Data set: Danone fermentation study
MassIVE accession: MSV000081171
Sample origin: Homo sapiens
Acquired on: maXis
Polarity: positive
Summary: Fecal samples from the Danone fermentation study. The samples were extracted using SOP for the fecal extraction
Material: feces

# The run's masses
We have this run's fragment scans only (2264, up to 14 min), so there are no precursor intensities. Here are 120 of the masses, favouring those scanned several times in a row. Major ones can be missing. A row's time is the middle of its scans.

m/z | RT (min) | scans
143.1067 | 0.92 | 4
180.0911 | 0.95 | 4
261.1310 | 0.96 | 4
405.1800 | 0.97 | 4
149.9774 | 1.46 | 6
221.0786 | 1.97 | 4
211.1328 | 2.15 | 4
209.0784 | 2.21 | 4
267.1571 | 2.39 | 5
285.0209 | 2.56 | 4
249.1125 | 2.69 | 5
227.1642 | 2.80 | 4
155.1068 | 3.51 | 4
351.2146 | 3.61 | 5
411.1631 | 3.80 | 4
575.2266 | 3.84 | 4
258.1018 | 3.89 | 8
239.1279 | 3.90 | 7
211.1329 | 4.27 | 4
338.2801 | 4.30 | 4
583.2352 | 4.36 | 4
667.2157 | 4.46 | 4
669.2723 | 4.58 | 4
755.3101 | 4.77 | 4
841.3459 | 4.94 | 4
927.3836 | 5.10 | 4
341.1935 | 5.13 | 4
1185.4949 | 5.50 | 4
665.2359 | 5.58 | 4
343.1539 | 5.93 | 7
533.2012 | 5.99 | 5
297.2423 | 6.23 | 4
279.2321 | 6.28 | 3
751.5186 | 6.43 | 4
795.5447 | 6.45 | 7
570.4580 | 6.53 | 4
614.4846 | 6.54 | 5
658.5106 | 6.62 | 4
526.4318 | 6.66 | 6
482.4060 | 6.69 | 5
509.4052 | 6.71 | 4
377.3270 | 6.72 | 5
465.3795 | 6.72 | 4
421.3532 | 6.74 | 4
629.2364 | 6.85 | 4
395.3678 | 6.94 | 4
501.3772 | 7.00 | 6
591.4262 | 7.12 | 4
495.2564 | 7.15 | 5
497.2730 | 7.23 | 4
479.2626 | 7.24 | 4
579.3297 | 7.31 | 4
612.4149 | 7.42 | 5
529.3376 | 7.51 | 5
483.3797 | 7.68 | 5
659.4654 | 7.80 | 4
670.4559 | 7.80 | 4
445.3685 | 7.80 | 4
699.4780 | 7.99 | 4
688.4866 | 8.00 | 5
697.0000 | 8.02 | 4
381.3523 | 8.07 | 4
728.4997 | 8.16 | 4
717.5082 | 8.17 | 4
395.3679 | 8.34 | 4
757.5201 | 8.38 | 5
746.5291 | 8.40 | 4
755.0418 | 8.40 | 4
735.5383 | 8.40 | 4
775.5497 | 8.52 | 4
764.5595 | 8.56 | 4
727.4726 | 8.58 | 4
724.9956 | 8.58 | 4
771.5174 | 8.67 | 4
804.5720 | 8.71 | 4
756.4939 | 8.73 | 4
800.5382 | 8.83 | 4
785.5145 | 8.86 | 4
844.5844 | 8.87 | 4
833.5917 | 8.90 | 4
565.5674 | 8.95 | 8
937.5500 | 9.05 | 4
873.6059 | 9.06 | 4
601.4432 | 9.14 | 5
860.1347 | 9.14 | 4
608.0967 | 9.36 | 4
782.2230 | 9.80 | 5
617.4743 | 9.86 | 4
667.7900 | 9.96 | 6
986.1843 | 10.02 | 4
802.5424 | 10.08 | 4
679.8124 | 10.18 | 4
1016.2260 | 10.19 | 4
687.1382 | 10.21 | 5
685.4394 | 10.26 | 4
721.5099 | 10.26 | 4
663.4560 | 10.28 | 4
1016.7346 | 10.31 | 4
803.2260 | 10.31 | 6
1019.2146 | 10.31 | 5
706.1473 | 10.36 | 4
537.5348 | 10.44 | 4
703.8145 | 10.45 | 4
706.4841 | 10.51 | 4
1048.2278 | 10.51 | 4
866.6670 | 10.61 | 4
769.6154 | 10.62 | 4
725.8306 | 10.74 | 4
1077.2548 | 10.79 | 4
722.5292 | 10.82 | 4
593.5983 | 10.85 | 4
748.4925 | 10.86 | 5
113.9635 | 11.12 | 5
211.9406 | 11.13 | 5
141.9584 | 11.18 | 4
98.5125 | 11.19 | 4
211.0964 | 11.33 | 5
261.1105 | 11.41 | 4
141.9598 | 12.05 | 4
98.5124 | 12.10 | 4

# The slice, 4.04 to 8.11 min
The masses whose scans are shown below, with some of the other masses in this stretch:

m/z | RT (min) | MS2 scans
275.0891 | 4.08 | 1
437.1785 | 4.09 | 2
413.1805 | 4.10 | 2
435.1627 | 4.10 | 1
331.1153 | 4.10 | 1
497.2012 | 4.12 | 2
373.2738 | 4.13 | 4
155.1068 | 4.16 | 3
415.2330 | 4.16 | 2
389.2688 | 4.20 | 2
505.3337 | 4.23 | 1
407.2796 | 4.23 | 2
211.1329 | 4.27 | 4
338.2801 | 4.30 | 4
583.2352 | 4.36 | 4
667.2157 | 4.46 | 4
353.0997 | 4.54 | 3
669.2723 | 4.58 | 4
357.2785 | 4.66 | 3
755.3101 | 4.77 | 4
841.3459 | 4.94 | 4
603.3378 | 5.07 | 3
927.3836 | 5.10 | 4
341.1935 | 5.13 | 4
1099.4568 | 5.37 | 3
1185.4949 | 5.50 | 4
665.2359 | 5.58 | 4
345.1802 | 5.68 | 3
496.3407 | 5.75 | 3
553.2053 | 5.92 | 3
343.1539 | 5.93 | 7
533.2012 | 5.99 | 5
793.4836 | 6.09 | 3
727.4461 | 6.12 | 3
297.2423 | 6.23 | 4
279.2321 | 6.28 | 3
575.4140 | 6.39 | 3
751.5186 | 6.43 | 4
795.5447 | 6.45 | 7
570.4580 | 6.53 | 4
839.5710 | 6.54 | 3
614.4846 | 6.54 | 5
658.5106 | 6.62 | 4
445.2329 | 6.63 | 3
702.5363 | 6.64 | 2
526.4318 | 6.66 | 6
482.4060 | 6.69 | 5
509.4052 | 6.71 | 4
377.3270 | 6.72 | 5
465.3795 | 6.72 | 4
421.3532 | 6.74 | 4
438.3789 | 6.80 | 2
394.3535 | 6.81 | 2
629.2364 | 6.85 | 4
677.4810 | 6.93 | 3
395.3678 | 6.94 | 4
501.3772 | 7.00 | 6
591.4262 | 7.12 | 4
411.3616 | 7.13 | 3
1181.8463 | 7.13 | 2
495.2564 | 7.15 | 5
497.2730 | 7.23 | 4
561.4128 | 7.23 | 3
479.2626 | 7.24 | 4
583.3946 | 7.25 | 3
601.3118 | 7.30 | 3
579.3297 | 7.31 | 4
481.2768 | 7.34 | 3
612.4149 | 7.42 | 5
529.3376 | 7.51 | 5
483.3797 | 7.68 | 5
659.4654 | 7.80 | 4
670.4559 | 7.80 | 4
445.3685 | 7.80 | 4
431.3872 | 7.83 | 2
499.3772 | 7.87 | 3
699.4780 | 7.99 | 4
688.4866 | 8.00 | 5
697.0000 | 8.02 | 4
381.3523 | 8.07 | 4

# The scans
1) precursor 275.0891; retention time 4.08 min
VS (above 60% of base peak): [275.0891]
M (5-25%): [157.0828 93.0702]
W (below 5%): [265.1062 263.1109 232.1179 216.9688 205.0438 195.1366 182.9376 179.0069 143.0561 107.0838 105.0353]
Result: The ion is C13H16NaO5+. Another ion of the same compound would help confirm this.

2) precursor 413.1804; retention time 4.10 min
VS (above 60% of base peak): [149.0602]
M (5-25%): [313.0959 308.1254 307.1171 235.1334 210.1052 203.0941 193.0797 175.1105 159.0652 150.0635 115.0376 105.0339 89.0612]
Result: Tentative composition C21H25N4O5+. This scan alone may not settle the call.
Assigned peaks:
  313.0959 C20H13N2O2+
  308.1254 C14H18N3O5+
  307.1171 C17H15N4O2+
  235.1334 C14H19O3+
  203.0941 C12H13NO2+•
  159.0652 C7H11O4+
  149.0602 C9H9O2+
  105.0339 C7H5O+

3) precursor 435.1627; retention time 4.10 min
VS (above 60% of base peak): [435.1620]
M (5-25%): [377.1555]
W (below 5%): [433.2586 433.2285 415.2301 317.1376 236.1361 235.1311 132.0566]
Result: Tentative composition C20H28NaO9+.
Assigned peaks:
  435.1620 C20H28NaO9+ precursor
  377.1555 C18H26NaO7+ loss of C2H2O2
  317.1376 C18H21O5+
  235.1311 C12H20NaO3+

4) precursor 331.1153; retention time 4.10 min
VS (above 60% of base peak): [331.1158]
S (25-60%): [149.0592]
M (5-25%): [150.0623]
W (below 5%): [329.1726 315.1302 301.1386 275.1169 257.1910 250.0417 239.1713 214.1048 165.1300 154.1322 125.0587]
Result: Tentative composition C16H20NaO6+.
Assigned peaks:
  331.1158 C16H20NaO6+ precursor
  149.0592 C9H9O2+

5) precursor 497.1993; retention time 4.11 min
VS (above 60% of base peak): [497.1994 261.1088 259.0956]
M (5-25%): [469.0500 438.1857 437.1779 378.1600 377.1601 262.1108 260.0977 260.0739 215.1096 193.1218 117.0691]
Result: Precursor loses C2H4O2 to 437.1779. By mass alone: 117.0691 C9H9+. Formula: undetermined. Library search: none.

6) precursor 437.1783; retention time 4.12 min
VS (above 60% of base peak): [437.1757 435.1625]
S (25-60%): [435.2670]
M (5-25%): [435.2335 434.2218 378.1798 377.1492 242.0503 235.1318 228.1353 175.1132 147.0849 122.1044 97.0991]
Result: Tentative composition C20H30NaO9+. This scan alone may not settle the call.

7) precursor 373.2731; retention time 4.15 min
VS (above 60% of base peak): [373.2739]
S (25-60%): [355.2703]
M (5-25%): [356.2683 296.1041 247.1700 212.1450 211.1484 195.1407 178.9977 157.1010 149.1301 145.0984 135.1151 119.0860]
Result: Tentative composition C24H37O3+.

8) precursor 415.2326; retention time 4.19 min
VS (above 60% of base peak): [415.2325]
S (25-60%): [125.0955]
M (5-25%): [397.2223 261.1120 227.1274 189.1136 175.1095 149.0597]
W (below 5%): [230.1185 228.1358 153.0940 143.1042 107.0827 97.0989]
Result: The ion is C21H35O8+. This scan alone may not settle the call.
Assigned peaks:
  415.2325 C21H35O8+ precursor
  397.2223 C21H33O7+ loss of H2O
  227.1274 C12H19O4+
  149.0597 C9H9O2+
  125.0955 C8H13O+

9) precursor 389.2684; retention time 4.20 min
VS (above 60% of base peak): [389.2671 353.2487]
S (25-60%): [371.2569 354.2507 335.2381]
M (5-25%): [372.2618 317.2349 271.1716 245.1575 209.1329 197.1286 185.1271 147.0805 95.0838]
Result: The ion is C24H37O4+. This scan alone may not settle the call.
Assigned peaks:
  389.2671 C24H37O4+ precursor
  371.2569 C24H35O3+ loss of H2O
  353.2487 C24H33O2+ loss of 2 H2O
  335.2381 C24H31O+ loss of 3 H2O
  209.1329 C16H17+
  147.0805 C10H11O+
Possible structures (probability):
  22% 3,12-Diketocholanic acid, CC(CCC(=O)O)C1CCC2C3CCC4CC(=O)CCC4(C)C3CC(=O)C12C as [M+H]+
  8% 7-Ketodeoxycholic acid, CC(CCC(=O)O)C1CCC2C3C(=O)CC4CC(O)CCC4(C)C3CC(O)C12C as [M+H-H2O]+
  8% 9(11),(5beta)-Cholenic acid-3alpha-ol-12-one, CC(CCC(=O)O)C1CCC2C3CCC4CC(O)CCC4(C)C3=CC(=O)C12C as [M+H]+
  62% something else

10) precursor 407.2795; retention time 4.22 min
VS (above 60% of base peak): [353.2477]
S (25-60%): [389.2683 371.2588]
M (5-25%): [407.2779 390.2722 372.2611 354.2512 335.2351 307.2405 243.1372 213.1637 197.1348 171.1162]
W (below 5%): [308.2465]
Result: [M+H]+ of C24H38O5. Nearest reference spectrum 3-alpha-7-beta-12-keto, C1C(O)C2C(CC(=O)C3(C)C(C(C)CCC(=O)O)CCC23)C2(C)CCC(O)CC12; the fit is partial, so an isomer is as likely. The isomer 7-Ketodeoxycholic acid (CC(CCC(=O)O)C1CCC2C3C(=O)CC4CC(O)CCC4(C)C3CC(O)C12C) fits about as well.
Assigned peaks:
  407.2779 C24H39O5+ precursor
  389.2683 C24H37O4+ loss of H2O
  371.2588 C24H35O3+ loss of 2 H2O
  353.2477 C24H33O2+ loss of 3 H2O
  307.2405 C23H31+
  213.1637 C16H21+
  171.1162 C13H15+

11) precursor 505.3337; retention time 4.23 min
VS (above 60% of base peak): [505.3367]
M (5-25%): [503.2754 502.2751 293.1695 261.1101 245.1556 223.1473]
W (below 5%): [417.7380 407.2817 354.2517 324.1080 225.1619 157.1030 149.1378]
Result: Tentative composition C24H50NaO9+. Another ion of the same compound would help confirm this.

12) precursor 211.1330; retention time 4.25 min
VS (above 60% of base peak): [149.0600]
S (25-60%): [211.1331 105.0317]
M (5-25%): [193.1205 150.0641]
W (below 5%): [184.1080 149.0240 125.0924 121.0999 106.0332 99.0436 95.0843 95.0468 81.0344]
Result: Likely formula C12H18O3 ([M+H]+, ion C12H19O3+). This scan alone may not settle the call.
Assigned peaks:
  211.1331 C12H19O3+ precursor
  149.0600 C9H9O2+

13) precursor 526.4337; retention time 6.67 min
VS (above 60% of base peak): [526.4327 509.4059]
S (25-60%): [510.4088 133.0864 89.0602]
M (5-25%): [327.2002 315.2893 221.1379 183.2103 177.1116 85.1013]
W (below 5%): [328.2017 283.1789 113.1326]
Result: Likely formula C27H56O8 ([M+NH4]+, ion C27H60NO8+). Class: Organooxygen compounds.
Assigned peaks:
  526.4327 C27H60NO8+ precursor
  509.4059 C27H57O8+ loss of NH3
  327.2002 C14H31O8+
  183.2103 C13H27+
  113.1326 C8H17+
  85.1013 C6H13+
Possible structures for C27H56O8 [M+NH4]+ (probability):
  23% CCCCCCCCCCCCCOCCOCCOCCOCCOCCOCCOCCO
  16% CC(C)CCCCCCCCCCOCCOCCOCCOCCOCCOCCOCCO
  61% something else

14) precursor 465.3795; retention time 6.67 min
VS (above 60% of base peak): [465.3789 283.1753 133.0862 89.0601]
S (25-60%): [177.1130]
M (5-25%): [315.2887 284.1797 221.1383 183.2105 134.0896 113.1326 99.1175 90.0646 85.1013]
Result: Likely formula C25H52O7 ([M+H]+, ion C25H53O7+).
Assigned peaks:
  465.3789 C25H53O7+ precursor
  315.2887 C19H39O3+
  283.1753 C12H27O7+
  183.2105 C13H27+
  113.1326 C8H17+
  99.1175 C7H15+
  85.1013 C6H13+
Possible structures for C25H52O7 [M+H]+ (probability):
  34% CCCCCCCCCCCCCOCCOCCOCCOCCOCCOCCO
  13% CC(C)CCCCCCCCCCOCCOCCOCCOCCOCCOCCO
  53% something else

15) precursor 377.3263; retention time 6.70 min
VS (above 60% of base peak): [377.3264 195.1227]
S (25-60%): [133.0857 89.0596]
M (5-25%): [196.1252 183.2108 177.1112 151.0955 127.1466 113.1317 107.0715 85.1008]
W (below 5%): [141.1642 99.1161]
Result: Likely formula C21H44O5 ([M+H]+, ion C21H45O5+). Class: Organooxygen compounds.
Assigned peaks:
  377.3264 C21H45O5+ precursor
  195.1227 C8H19O5+
  183.2108 C13H27+
  151.0955 C6H15O4+
  113.1317 C8H17+
  99.1161 C7H15+
  85.1008 C6H13+
Possible structures for C21H44O5 [M+H]+ (probability):
  43% 2-[2-[2-(2-tridecoxyethoxy)ethoxy]ethoxy]ethanol, CCCCCCCCCCCCCOCCOCCOCCOCCO
  5% 2-[2-[2-[2-(11-methyldodecoxy)ethoxy]ethoxy]ethoxy]ethanol, CC(C)CCCCCCCCCCOCCOCCOCCOCCO
  52% something else

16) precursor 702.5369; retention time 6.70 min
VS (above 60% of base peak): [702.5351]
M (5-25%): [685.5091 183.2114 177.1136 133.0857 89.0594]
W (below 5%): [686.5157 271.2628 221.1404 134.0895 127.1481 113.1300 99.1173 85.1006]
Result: The ion is C35H76NO12+.
Assigned peaks:
  702.5351 C35H76NO12+ precursor
  685.5091 C35H73O12+ loss of NH3
  271.2628 C17H35O2+
  221.1404 C13H19NO2+•
  183.2114 C13H27+
  177.1136 C11H15NO+•
  133.0857 C6H13O3+
  127.1481 C9H19+
  99.1173 C7H15+
  89.0594 C4H9O2+
  85.1006 C6H13+

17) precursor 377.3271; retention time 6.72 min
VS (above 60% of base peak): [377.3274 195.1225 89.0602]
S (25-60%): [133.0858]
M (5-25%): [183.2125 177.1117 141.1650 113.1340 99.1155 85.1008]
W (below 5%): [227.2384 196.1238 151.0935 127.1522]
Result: Likely formula C21H44O5 ([M+H]+, ion C21H45O5+). Class: Organooxygen compounds.
Assigned peaks:
  377.3274 C21H45O5+ precursor
  195.1225 C8H19O5+
  85.1008 C6H13+
Possible structures for C21H44O5 [M+H]+ (probability):
  43% 2-[2-[2-(2-tridecoxyethoxy)ethoxy]ethoxy]ethanol, CCCCCCCCCCCCCOCCOCCOCCOCCO
  5% 2-[2-[2-[2-(11-methyldodecoxy)ethoxy]ethoxy]ethoxy]ethanol, CC(C)CCCCCCCCCCOCCOCCOCCOCCO
  52% something else

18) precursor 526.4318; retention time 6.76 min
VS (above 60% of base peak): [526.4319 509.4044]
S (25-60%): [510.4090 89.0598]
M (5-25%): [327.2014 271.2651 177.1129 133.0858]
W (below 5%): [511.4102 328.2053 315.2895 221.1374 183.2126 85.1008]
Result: Likely formula C27H56O8 ([M+NH4]+, ion C27H60NO8+). Class: Organooxygen compounds.
Assigned peaks:
  509.4044 C27H57O8+ loss of NH3
  327.2014 C14H31O8+
  85.1008 C6H13+
Possible structures for C27H56O8 [M+NH4]+ (probability):
  23% CCCCCCCCCCCCCOCCOCCOCCOCCOCCOCCOCCO
  16% CC(C)CCCCCCCCCCOCCOCCOCCOCCOCCOCCOCCO
  61% something else

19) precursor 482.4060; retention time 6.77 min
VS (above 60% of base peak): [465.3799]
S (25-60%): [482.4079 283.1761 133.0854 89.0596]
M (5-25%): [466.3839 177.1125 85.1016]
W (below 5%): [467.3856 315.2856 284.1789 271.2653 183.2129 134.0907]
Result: Comes out with scan 14, and the two masses fit one molecule, C25H52O7, as [M+H]+ there and [M+NH4]+ here. So this ion is probably C25H56NO7+.
Assigned peaks:
  482.4079 C25H56NO7+ precursor
  465.3799 C25H53O7+ loss of NH3
  283.1761 C12H27O7+
  85.1016 C6H13+
Possible structures for C25H52O7 [M+NH4]+ (probability):
  33% CCCCCCCCCCCCCOCCOCCOCCOCCOCCOCCO
  15% CC(C)CCCCCCCCCCOCCOCCOCCOCCOCCOCCO
  52% something else

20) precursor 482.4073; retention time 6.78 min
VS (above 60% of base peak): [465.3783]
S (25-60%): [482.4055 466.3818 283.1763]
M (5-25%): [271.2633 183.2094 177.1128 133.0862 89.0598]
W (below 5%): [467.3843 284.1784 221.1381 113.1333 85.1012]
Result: Comes out with scan 14, and the two masses fit one molecule, C25H52O7, as [M+H]+ there and [M+NH4]+ here. So this ion is probably C25H56NO7+.
Assigned peaks:
  482.4055 C25H56NO7+ precursor
  465.3783 C25H53O7+ loss of NH3
  283.1763 C12H27O7+
  183.2094 C13H27+
Possible structures for C25H52O7 [M+NH4]+ (probability):
  33% CCCCCCCCCCCCCOCCOCCOCCOCCOCCOCCO
  15% CC(C)CCCCCCCCCCOCCOCCOCCOCCOCCOCCO
  52% something else

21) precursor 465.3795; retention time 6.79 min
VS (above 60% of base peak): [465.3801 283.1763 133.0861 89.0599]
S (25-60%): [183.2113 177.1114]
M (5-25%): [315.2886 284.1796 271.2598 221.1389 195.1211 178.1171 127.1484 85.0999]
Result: Likely formula C25H52O7 ([M+H]+, ion C25H53O7+).
Assigned peaks:
  465.3801 C25H53O7+ precursor
  315.2886 C19H39O3+
  283.1763 C12H27O7+
  183.2113 C13H27+
  127.1484 C9H19+
Possible structures for C25H52O7 [M+H]+ (probability):
  34% CCCCCCCCCCCCCOCCOCCOCCOCCOCCOCCO
  13% CC(C)CCCCCCCCCCOCCOCCOCCOCCOCCOCCO
  53% something else

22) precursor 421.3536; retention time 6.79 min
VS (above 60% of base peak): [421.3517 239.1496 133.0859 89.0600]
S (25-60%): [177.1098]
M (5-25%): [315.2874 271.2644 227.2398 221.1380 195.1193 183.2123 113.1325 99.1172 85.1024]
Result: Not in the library, but it fragments like Laureth-5 (CCCCCCCCCCCCOCCOCCOCCOCCOCCO) offset by +14.0157 = +CH2. That gives C23H48O6 ([M+H]+). Suggests one more CH2 (methylated form or homolog). The link is tentative.
Assigned peaks:
  421.3517 C23H49O6+ precursor
  239.1496 C10H23O6+
  113.1325 C8H17+
  99.1172 C7H15+

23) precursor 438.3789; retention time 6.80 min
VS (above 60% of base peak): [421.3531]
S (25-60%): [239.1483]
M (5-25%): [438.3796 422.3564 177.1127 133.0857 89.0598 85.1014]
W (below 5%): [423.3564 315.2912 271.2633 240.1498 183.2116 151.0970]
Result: Elutes with scan 22, and the two masses fit one molecule, C23H48O6, as [M+H]+ there and [M+NH4]+ here. So this ion is probably C23H52NO6+.
Assigned peaks:
  438.3796 C23H52NO6+ precursor
  421.3531 C23H49O6+ loss of NH3
  239.1483 C10H23O6+
  85.1014 C6H13+
Possible structures for C23H48O6 [M+NH4]+ (probability):
  37% 2-[2-[2-[2-(2-tridecoxyethoxy)ethoxy]ethoxy]ethoxy]ethanol, CCCCCCCCCCCCCOCCOCCOCCOCCOCCO
  3% CCCCCCCCCCC(C)COCCOCCOCCOCCOCCO (in silico)
  60% something else

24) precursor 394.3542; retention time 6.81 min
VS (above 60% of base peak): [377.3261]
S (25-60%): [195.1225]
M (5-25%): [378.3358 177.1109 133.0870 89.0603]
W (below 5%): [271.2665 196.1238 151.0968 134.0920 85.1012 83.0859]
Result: Likely formula C21H44O5 ([M+NH4]+, ion C21H48NO5+).
Assigned peaks:
  377.3261 C21H45O5+ loss of NH3
  195.1225 C8H19O5+
  151.0968 C6H15O4+
Possible structures for C21H44O5 [M+NH4]+ (probability):
  26% 2-[2-[2-(2-tridecoxyethoxy)ethoxy]ethoxy]ethanol, CCCCCCCCCCCCCOCCOCCOCCOCCO
  3% 2-[2-[2-[2-(11-methyldodecoxy)ethoxy]ethoxy]ethoxy]ethanol, CC(C)CCCCCCCCCCOCCOCCOCCOCCO
  71% something else

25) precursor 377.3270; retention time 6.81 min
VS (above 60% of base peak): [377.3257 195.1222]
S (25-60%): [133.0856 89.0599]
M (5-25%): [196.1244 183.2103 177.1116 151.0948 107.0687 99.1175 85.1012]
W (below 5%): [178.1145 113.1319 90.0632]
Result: The ion is C21H45O5+. Class: Organooxygen compounds.
Assigned peaks:
  377.3257 C21H45O5+ precursor
  195.1222 C8H19O5+
  183.2103 C13H27+
  99.1175 C7H15+
  85.1012 C6H13+

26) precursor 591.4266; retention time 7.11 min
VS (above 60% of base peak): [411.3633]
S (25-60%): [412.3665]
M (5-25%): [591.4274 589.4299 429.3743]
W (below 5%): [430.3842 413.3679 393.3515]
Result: Likely formula C35H58O7 ([M+H]+, ion C35H59O7+).
Assigned peaks:
  591.4274 C35H59O7+ precursor
  429.3743 C29H49O2+
  411.3633 C29H47O+
Possible structures for C35H58O7 [M+H]+ (probability):
  47% CCC(CCC(C)C1CCC2C3C(=O)C=C4CC(OC5OC(CO)C(O)C(O)C5O)CCC4(C)C3CCC12C)C(C)C
  53% something else

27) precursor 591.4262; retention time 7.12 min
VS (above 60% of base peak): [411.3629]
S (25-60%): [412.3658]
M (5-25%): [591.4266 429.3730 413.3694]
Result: Likely formula C35H58O7 ([M+H]+, ion C35H59O7+).
Assigned peaks:
  591.4266 C35H59O7+ precursor
  429.3730 C29H49O2+
  411.3629 C29H47O+
Possible structures for C35H58O7 [M+H]+ (probability):
  47% CCC(CCC(C)C1CCC2C3C(=O)C=C4CC(OC5OC(CO)C(O)C(O)C5O)CCC4(C)C3CCC12C)C(C)C
  53% something else

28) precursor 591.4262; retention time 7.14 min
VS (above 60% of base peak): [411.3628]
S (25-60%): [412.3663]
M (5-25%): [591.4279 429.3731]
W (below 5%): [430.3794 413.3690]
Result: Likely formula C35H58O7 ([M+H]+, ion C35H59O7+).
Assigned peaks:
  591.4279 C35H59O7+ precursor
  429.3731 C29H49O2+
  411.3628 C29H47O+
Possible structures for C35H58O7 [M+H]+ (probability):
  47% CCC(CCC(C)C1CCC2C3C(=O)C=C4CC(OC5OC(CO)C(O)C(O)C5O)CCC4(C)C3CCC12C)C(C)C
  53% something else

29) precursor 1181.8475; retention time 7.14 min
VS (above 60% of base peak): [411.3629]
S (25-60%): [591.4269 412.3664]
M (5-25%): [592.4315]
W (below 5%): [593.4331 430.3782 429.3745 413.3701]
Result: Elutes with scan 26, and the two masses fit one molecule, C35H58O7, as [M+H]+ there and [2M+H]+ here. That would make the ion C70H117O14+.
Assigned peaks:
  411.3629 C29H47O+

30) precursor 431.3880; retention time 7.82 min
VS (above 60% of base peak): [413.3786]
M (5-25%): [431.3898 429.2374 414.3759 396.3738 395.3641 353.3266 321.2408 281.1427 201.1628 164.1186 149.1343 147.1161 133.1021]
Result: The ion is C29H51O2+.
Assigned peaks:
  431.3898 C29H51O2+ precursor
  413.3786 C29H49O+ loss of H2O
  201.1628 C15H21+
  147.1161 C11H15+

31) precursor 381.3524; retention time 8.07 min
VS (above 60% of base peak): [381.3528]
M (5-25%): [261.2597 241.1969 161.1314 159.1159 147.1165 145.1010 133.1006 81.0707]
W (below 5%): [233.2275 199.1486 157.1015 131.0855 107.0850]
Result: The ion is C28H45+. Class: Steroids and steroid derivatives.
Assigned peaks:
  381.3528 C28H45+ precursor
  199.1486 C15H19+
  161.1314 C12H17+
  159.1159 C12H15+
  157.1015 C12H13+
  147.1165 C11H15+
  145.1010 C11H13+
  133.1006 C10H13+
  131.0855 C10H11+
  107.0850 C8H11+
  81.0707 C6H9+

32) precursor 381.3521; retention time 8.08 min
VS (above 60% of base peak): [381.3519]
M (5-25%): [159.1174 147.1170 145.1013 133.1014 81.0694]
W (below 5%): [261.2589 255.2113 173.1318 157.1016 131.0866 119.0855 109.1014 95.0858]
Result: The ion is C28H45+.
Assigned peaks:
  381.3519 C28H45+ precursor
  255.2113 C19H27+
  173.1318 C13H17+
  159.1174 C12H15+
  157.1016 C12H13+
  147.1170 C11H15+
  145.1013 C11H13+
  133.1014 C10H13+
  119.0855 C9H11+
  109.1014 C8H13+
  95.0858 C7H11+
  81.0694 C6H9+

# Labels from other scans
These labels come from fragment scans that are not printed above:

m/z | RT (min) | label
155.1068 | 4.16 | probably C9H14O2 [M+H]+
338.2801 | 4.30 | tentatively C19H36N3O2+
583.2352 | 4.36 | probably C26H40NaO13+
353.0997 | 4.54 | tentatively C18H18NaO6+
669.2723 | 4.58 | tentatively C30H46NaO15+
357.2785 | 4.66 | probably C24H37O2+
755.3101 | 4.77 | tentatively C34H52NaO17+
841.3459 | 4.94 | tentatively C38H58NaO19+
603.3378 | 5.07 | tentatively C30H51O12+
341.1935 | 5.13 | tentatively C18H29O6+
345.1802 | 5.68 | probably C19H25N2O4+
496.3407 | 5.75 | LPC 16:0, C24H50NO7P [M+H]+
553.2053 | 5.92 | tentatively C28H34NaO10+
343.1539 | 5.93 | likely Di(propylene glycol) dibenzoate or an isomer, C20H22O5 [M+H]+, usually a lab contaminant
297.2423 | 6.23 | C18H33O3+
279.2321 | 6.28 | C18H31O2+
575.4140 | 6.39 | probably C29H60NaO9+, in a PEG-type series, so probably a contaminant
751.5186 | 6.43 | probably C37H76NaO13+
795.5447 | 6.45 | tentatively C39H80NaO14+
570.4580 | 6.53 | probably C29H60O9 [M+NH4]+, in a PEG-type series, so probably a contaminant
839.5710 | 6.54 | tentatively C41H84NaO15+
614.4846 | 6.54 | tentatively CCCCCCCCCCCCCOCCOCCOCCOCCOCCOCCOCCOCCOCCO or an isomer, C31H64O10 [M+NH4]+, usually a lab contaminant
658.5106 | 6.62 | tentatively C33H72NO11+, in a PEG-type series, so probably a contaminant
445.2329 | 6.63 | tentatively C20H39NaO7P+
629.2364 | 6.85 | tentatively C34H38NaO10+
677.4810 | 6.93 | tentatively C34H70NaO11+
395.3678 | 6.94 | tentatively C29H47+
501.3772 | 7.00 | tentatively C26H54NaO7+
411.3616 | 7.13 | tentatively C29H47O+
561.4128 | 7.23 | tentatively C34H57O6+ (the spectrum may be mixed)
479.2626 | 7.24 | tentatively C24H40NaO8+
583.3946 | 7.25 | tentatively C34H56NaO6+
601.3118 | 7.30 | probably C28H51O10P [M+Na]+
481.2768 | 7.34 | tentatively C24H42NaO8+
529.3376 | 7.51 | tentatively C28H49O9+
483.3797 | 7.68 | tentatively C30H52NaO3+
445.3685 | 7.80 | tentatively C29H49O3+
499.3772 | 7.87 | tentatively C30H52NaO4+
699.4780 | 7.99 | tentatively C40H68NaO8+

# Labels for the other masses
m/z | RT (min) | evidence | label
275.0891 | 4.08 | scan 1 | probably C13H16NaO5+
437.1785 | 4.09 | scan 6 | tentatively C20H30NaO9+
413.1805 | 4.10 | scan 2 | tentatively C21H25N4O5+
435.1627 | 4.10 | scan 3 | tentatively C20H28NaO9+
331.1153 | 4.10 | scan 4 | tentatively C16H20NaO6+
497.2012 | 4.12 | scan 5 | unassigned
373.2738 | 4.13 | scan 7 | tentatively C24H37O3+
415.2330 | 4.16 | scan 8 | probably C21H35O8+
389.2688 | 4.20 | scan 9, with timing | probably [M+H-H2O]+ of the molecule that gives 407.2796 (tentatively 3-alpha-7-beta-12-keto or an isomer)
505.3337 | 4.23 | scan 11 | tentatively C24H50NaO9+
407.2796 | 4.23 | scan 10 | tentatively 3-alpha-7-beta-12-keto or an isomer, C24H38O5 [M+H]+
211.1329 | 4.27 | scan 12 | probably C12H18O3 [M+H]+
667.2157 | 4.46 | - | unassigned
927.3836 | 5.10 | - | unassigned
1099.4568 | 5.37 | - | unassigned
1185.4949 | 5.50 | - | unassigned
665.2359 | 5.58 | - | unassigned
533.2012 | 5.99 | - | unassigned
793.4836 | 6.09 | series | probably an ethoxylated polymer, one of a series 44.026 Da apart in neutral mass
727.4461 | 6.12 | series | probably an ethoxylated polymer, one of a series 44.026 Da apart in neutral mass
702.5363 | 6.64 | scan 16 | C35H76NO12+, in a PEG-type series, so probably a contaminant
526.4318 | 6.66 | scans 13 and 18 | probably C27H56O8 [M+NH4]+, in a PEG-type series, so probably a contaminant
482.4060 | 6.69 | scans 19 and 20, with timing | probably [M+NH4]+ of the molecule that gives 465.3795 (C25H52O7), in a PEG-type series, so probably a contaminant
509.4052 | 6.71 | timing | probably [M+H]+ of the molecule that gives 526.4318 (C27H56O8), in a PEG-type series, so probably a contaminant
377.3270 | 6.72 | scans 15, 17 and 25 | probably C21H44O5 [M+H]+, in a PEG-type series, so probably a contaminant
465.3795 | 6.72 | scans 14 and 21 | probably C25H52O7 [M+H]+, in a PEG-type series, so probably a contaminant
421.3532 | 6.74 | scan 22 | probably C23H48O6 [M+H]+, in a PEG-type series, so probably a contaminant
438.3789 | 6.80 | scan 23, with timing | probably [M+NH4]+ of the molecule that gives 421.3532 (C23H48O6), in a PEG-type series, so probably a contaminant
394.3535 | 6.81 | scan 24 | probably C21H44O5 [M+NH4]+, in a PEG-type series, so probably a contaminant
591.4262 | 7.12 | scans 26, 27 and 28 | probably C35H58O7 [M+H]+
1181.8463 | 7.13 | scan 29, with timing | probably [2M+H]+ of the molecule that gives 591.4262 (C35H58O7)
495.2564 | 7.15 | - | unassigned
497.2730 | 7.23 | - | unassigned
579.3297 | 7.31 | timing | probably [M+H]+ of the molecule that gives 601.3118 (C28H51O10P)
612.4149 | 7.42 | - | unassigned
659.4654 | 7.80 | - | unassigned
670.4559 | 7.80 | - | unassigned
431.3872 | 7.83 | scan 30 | C29H51O2+
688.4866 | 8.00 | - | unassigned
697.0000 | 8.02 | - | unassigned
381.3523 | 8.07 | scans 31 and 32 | C28H45+

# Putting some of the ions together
- At 4.23 min, 2 masses probably come from one molecule, tentatively 3-alpha-7-beta-12-keto or an isomer (C24H38O5): 407.2796 [M+H]+ and 389.2688 [M+H-H2O]+.
- At 6.66 min, 2 masses probably come from one molecule, C27H56O8, in a PEG-type series, so probably a contaminant: 526.4318 [M+NH4]+ and 509.4052 [M+H]+.
- At 6.72 min, 2 masses probably come from one molecule, C25H52O7, in a PEG-type series, so probably a contaminant: 465.3795 [M+H]+ and 482.4060 [M+NH4]+.
- At 6.74 min, 2 masses probably come from one molecule, C23H48O6, in a PEG-type series, so probably a contaminant: 421.3532 [M+H]+ and 438.3789 [M+NH4]+.
- At 7.12 min, 2 masses probably come from one molecule, C35H58O7: 591.4262 [M+H]+ and 1181.8463 [2M+H]+.
- At 7.30 min, 2 masses probably come from one molecule, C28H51O10P: 601.3118 [M+Na]+ and 579.3297 [M+H]+.